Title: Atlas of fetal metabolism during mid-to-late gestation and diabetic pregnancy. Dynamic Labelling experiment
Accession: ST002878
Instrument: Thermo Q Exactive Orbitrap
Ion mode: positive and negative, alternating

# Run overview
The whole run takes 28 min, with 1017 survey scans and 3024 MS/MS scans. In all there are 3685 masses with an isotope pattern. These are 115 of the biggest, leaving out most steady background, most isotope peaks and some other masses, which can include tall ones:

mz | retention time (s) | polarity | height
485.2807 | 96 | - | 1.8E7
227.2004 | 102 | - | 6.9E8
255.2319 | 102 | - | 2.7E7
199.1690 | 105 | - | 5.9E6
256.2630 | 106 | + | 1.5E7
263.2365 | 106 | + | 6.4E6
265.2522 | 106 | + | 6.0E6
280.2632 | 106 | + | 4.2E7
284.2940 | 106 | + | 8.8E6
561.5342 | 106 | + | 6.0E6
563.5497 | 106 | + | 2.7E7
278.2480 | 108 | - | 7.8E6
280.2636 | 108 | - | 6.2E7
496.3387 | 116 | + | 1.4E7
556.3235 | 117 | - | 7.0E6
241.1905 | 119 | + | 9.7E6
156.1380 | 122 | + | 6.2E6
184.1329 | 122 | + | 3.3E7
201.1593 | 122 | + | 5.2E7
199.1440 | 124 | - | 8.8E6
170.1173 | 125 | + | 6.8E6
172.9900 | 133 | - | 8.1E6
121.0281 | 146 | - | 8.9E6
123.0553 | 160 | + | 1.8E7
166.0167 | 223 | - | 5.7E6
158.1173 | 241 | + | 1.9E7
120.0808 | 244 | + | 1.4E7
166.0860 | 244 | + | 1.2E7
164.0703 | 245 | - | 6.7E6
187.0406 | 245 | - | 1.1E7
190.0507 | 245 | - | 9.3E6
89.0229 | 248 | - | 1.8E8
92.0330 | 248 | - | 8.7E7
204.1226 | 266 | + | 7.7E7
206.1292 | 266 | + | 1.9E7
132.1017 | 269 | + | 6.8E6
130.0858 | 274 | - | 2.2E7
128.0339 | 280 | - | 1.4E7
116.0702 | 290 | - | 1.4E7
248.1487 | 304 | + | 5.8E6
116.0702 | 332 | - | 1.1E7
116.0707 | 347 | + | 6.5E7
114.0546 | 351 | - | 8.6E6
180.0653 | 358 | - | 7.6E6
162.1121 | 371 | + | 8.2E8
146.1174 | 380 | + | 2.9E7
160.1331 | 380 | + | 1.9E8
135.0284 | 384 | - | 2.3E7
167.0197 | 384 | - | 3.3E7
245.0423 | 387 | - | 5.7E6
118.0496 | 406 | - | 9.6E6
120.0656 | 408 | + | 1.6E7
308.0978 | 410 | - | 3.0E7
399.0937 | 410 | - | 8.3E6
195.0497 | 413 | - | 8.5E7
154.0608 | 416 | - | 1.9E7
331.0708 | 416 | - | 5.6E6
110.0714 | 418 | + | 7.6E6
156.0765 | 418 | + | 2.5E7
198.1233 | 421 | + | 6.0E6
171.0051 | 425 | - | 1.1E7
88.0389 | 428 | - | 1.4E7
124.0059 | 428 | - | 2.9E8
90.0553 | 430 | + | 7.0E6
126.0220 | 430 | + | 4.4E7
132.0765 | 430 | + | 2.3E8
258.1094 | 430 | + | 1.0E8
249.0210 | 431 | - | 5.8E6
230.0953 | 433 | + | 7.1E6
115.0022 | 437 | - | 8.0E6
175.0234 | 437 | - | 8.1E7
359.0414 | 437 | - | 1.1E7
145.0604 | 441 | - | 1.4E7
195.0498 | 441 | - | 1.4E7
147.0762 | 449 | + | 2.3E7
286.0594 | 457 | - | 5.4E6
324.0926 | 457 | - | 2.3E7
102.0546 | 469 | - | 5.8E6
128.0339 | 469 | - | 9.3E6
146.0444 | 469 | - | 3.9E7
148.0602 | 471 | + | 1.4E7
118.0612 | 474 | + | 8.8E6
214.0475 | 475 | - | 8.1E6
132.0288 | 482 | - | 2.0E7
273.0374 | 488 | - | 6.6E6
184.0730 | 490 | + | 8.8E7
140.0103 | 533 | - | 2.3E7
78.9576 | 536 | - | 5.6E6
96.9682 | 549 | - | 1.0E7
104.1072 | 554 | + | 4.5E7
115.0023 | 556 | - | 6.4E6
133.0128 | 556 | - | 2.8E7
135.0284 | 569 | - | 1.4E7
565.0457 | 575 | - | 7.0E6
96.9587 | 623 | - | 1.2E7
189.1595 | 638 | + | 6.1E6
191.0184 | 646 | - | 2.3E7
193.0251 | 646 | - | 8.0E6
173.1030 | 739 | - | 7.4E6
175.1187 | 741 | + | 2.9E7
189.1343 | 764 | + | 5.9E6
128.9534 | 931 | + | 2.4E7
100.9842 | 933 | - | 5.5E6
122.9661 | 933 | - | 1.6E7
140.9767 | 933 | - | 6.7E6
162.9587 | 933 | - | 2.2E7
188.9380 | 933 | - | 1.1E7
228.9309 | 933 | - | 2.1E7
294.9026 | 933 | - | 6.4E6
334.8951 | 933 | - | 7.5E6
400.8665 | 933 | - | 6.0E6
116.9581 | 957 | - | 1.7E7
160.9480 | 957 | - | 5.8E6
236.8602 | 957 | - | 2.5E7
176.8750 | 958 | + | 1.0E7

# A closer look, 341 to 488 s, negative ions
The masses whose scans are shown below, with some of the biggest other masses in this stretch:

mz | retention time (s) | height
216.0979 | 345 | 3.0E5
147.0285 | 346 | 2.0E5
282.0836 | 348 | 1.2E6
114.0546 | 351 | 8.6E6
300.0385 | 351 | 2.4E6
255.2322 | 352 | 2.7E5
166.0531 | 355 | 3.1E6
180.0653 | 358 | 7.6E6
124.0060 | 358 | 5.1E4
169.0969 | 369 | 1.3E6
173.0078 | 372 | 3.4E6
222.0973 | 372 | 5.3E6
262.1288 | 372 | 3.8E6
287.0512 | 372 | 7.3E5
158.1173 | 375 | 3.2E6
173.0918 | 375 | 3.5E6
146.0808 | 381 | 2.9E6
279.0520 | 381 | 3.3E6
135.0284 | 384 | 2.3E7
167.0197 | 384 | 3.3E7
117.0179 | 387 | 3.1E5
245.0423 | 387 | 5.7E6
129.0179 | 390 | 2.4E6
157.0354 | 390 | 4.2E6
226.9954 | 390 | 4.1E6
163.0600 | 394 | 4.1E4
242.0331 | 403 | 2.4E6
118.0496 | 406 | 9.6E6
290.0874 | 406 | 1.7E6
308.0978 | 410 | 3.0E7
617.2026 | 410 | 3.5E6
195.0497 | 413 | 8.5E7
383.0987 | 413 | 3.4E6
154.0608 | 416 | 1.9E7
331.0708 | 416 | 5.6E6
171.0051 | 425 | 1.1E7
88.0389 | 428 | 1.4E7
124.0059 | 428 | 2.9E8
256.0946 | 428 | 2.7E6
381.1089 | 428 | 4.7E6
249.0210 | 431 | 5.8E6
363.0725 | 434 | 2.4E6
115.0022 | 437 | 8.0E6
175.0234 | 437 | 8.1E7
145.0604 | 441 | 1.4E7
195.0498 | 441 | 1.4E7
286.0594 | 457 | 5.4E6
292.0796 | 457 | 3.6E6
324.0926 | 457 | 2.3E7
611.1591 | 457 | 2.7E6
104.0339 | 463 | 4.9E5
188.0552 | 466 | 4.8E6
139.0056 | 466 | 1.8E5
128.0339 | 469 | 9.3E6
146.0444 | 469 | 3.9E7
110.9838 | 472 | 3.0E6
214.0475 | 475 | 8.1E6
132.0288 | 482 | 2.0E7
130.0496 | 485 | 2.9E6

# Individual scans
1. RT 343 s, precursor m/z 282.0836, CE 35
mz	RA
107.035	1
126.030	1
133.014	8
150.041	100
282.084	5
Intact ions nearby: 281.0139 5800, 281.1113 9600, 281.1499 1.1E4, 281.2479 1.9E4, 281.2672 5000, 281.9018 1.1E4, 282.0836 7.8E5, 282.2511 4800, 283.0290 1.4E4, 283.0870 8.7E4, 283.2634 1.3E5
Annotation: [M-H]- of C10H13N5O5; best candidate, uncertain: Guanosine, Nc1nc2c(ncn2C2OC(CO)C(O)C2O)c(=O)[nH]1. Estimated probability 0.65.
Peak formulas, by exact mass: 133.014 C4H5O5-; 150.041 C4H8NO5-; 282.084 C10H12N5O5- (precursor)
Ranked candidates for C10H13N5O5 [M-H]-: Guanosine, Nc1nc2c(ncn2C2OC(CO)C(O)C2O)c(=O)[nH]1 (0.65); Crotonoside, Nc1nc(O)nc2c1ncn2C1OC(CO)C(O)C1O (0.06); other (0.29)

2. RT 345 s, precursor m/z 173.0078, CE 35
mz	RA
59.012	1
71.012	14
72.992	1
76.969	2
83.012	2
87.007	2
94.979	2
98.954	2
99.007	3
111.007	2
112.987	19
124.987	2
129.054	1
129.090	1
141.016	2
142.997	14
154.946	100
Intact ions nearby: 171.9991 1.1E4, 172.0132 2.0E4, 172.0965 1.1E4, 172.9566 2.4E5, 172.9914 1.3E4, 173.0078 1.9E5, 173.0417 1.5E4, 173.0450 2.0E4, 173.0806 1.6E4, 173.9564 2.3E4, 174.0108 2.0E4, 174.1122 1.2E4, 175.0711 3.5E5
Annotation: Best ion formula, uncertain: C6H5O6-. A better scan would help confirm this. Some main peaks are unassigned, so the spectrum may be mixed. The spectrum may be mixed.

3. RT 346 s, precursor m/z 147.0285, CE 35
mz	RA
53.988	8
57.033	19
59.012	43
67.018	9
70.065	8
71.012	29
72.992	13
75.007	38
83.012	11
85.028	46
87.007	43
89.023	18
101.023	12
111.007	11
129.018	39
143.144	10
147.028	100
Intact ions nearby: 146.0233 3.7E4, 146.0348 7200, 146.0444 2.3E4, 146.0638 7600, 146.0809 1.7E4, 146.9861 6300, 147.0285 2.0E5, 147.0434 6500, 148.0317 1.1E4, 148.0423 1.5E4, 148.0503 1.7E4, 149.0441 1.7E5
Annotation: Mass differences fit H2O to 129.018, CH2O2 to 101.023, C2H4O2 to 87.007, CH2O2 + H2O to 83.012.

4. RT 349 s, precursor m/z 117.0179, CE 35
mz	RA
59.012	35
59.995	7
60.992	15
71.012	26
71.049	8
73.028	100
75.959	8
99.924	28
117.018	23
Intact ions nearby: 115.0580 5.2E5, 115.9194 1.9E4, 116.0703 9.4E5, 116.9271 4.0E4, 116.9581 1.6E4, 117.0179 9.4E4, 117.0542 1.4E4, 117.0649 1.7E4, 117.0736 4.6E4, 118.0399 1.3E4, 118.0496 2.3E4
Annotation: Mass differences fit CO2 to 73.028. The spectrum may be mixed.

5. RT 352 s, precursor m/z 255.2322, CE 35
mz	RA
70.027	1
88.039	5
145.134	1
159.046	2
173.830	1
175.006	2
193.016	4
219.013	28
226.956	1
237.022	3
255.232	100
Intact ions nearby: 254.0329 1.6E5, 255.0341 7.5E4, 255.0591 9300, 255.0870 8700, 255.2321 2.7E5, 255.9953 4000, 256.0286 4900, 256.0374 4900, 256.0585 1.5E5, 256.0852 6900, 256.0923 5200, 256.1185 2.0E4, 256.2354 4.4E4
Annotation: C16H31O2-; most likely C16H32O2 as [M-H]-. No structure assigned.

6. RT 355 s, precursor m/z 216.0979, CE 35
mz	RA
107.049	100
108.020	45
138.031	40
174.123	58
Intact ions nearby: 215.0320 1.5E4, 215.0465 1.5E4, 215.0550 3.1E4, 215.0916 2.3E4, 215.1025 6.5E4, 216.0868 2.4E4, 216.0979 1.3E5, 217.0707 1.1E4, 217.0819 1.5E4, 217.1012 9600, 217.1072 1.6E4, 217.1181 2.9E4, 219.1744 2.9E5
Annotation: Best ion formula, uncertain: C8H14N3O4-. Estimated probability 0.51.
Peak formulas, by exact mass: 107.049 C5H5N3-•; 108.020 C4H2N3O-; 138.031 C5H4N3O2-
Ranked candidates for C8H15N3O4 [M-H]-: Acetylcitrulline, CC(=O)NC(CCCNC(N)=O)C(=O)O (0.11); other (0.89)

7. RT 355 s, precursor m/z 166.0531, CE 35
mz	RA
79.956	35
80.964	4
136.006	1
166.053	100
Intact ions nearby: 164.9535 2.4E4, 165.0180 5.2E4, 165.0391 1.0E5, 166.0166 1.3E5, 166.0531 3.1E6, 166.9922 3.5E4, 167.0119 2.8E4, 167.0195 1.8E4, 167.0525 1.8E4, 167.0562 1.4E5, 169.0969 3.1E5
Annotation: Likely inorganic or metal-containing ion. A better scan would help confirm this. Estimated probability 0.78.

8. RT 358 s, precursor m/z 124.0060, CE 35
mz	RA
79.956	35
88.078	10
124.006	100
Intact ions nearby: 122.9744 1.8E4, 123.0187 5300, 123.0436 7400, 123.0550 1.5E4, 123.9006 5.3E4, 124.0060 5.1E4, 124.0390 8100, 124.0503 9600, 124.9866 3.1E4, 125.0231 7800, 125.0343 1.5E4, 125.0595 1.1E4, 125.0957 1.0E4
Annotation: Likely inorganic or metal-containing ion. A better scan would help confirm this. Estimated probability 0.76. The spectrum may be mixed.

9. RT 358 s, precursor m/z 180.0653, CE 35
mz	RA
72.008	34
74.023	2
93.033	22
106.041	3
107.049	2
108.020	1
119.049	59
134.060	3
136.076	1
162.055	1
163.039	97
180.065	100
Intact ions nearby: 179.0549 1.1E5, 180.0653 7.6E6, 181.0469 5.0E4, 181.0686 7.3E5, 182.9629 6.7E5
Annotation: Best ion formula, uncertain: C9H10NO3-. This spectrum alone may not be enough to confirm it.

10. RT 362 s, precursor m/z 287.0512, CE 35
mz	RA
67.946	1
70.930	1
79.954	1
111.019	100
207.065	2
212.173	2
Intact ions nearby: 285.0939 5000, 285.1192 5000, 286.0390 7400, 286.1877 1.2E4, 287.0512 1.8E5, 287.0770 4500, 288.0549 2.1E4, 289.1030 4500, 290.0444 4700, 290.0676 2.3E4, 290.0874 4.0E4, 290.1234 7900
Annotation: Best ion formula, uncertain: C10H11N2O8-.

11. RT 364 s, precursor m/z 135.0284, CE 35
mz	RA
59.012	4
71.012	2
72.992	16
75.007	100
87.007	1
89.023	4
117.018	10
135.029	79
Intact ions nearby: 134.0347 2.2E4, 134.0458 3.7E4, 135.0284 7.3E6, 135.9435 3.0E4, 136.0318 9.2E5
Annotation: The ion is C4H7O5-.

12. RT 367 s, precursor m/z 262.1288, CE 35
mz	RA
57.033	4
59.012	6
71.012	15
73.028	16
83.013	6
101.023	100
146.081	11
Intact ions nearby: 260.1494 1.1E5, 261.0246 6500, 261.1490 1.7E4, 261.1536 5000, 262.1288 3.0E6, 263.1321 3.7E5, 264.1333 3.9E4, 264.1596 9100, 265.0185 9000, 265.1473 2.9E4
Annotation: No annotation.

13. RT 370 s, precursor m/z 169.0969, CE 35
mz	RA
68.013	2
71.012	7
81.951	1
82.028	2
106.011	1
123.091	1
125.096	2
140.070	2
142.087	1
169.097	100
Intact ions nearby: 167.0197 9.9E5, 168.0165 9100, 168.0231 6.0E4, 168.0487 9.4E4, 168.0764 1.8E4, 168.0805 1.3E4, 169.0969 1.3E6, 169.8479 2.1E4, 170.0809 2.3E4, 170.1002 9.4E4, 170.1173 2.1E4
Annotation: Mass differences fit HCN to 142.087, CH2O2 to 123.091.

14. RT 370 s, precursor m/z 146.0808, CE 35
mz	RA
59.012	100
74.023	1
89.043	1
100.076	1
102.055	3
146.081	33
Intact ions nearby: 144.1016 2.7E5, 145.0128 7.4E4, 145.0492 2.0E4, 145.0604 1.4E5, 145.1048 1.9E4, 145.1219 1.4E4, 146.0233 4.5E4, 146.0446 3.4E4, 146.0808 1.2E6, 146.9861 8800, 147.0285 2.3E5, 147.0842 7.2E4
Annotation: The ion is C6H12NO3-. A better scan would help confirm this.

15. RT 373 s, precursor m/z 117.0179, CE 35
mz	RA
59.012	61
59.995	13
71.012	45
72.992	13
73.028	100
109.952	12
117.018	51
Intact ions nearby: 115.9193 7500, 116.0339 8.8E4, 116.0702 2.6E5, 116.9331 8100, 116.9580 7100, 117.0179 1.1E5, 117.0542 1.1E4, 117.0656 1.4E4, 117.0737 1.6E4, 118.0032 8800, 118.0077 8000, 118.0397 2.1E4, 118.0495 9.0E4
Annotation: Mass differences fit CO2 to 73.028, CH2O2 to 71.012.

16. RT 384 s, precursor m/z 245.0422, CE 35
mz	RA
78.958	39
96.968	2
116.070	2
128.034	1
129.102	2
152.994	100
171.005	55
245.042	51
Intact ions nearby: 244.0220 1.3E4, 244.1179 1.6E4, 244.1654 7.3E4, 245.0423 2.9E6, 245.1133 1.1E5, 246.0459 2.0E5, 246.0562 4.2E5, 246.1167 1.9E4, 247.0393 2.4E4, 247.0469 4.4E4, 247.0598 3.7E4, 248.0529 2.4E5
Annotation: Best ion formula, uncertain: C6H14O8P-. This spectrum alone may not be enough to confirm it.

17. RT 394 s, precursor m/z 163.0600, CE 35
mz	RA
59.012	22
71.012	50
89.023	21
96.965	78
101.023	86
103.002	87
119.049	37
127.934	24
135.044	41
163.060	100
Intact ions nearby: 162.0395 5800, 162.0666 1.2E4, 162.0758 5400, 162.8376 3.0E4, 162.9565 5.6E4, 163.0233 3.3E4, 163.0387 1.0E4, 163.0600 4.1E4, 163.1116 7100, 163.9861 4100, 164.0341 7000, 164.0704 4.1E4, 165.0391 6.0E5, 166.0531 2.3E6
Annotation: Best ion formula, uncertain: C6H11O5-. This ion alone may not settle the call. The spectrum may be mixed.

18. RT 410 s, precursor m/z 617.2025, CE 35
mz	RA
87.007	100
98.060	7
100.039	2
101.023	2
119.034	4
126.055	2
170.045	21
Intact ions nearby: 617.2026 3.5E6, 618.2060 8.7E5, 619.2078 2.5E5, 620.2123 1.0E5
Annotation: The ion is C22H37N2O18-. This ion alone may not settle the call.

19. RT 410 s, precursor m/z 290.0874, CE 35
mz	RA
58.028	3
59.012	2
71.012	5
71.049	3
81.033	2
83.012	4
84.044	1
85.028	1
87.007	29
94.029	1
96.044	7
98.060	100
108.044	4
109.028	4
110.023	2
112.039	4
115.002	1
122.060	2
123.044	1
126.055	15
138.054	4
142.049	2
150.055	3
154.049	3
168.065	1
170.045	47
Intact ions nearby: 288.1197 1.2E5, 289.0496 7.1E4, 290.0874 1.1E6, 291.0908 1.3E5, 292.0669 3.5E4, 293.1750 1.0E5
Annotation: The ion is C11H16NO8-. This ion alone may not settle the call.

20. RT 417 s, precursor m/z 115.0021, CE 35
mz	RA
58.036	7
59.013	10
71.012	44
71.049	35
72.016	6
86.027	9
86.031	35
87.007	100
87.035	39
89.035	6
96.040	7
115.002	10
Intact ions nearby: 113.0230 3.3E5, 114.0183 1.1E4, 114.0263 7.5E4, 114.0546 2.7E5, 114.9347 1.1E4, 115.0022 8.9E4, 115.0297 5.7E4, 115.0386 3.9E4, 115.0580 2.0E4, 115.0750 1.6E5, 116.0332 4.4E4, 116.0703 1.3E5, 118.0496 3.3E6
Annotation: Mass differences fit CO to 87.007, CO2 to 71.012. The spectrum may be mixed.

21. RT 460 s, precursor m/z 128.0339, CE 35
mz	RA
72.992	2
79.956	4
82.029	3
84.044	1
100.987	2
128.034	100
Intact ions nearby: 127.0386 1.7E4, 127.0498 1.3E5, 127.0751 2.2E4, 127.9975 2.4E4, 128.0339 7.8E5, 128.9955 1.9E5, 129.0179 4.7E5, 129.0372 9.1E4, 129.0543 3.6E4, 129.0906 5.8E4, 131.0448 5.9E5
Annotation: Mass differences fit CO2 to 84.044, CH2O2 to 82.029.

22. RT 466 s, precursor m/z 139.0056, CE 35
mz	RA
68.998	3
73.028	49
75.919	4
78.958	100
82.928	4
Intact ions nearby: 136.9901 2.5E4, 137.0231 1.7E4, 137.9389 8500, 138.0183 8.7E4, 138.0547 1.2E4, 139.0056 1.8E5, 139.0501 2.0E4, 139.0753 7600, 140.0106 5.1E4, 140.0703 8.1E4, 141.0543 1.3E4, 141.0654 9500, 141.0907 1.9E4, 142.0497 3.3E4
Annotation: Likely inorganic or metal-containing ion. Estimated probability 0.65.

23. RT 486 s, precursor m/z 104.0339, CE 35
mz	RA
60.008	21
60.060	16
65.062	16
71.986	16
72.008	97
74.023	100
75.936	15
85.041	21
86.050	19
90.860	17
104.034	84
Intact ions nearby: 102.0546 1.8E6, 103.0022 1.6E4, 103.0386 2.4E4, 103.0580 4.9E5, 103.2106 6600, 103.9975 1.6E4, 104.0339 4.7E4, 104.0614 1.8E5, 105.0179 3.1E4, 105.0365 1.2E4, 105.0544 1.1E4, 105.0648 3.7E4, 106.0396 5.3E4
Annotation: Mass differences fit CH2O to 74.023, CH4O to 72.008. The spectrum may be mixed.

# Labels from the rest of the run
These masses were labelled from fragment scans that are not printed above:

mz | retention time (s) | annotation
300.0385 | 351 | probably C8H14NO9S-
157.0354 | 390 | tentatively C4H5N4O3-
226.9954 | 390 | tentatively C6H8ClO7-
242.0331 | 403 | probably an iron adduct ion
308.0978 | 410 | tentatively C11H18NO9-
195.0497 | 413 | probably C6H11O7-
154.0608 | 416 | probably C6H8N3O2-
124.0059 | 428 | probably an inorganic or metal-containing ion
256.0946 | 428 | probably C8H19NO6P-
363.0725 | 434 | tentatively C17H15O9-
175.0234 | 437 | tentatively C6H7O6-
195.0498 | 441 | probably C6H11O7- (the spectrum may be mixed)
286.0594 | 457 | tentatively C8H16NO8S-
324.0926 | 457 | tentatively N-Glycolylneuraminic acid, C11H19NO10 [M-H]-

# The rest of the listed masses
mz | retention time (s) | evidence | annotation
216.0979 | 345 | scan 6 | tentatively C8H14N3O4-
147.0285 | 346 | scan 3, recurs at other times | unknown (perhaps background, or a peak's tail)
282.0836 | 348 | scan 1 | tentatively Guanosine, C10H13N5O5 [M-H]-
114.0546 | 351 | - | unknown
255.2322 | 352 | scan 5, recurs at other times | probably C16H32O2 [M-H]- (perhaps background, or a peak's tail)
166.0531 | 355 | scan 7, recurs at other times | probably an inorganic or metal-containing ion (perhaps background, or a peak's tail)
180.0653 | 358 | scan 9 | tentatively C9H10NO3-
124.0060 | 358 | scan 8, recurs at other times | probably an inorganic or metal-containing ion (perhaps background, or a peak's tail)
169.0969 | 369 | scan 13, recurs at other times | unknown (perhaps background, or a peak's tail)
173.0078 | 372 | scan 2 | tentatively C6H5O6- (the spectrum may be mixed)
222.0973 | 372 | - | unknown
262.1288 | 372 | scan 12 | unknown
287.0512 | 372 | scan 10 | tentatively C10H11N2O8-
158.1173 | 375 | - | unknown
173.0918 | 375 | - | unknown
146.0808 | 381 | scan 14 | probably C6H12NO3-
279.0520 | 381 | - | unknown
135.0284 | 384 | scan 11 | probably C4H7O5-
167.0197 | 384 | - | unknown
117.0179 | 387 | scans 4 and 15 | unknown
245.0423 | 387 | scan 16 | tentatively C6H14O8P-
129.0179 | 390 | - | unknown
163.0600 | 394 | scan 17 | tentatively C6H11O5- (the spectrum may be mixed)
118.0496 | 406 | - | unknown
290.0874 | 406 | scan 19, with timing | probably [M-H-H2O]- of the molecule that gives 308.0978 (tentatively C11H19NO9)
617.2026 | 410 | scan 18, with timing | probably [2M-H]- of the molecule that gives 308.0978 (tentatively C11H19NO9)
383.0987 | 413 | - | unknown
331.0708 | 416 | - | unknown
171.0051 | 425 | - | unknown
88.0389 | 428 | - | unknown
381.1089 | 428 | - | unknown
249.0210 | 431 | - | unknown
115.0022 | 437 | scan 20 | unknown
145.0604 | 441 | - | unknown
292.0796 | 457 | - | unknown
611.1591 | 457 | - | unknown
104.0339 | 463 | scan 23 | unknown
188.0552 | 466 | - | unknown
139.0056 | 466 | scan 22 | probably an inorganic or metal-containing ion
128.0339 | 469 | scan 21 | unknown
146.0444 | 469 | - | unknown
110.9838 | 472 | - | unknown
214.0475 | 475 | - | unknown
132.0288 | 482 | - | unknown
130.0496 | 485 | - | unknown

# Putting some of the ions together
- At 410 s, 3 masses probably come from one molecule, C11H19NO9: 308.0978 [M-H]-, 290.0874 [M-H-H2O]- and 617.2026 [2M-H]-.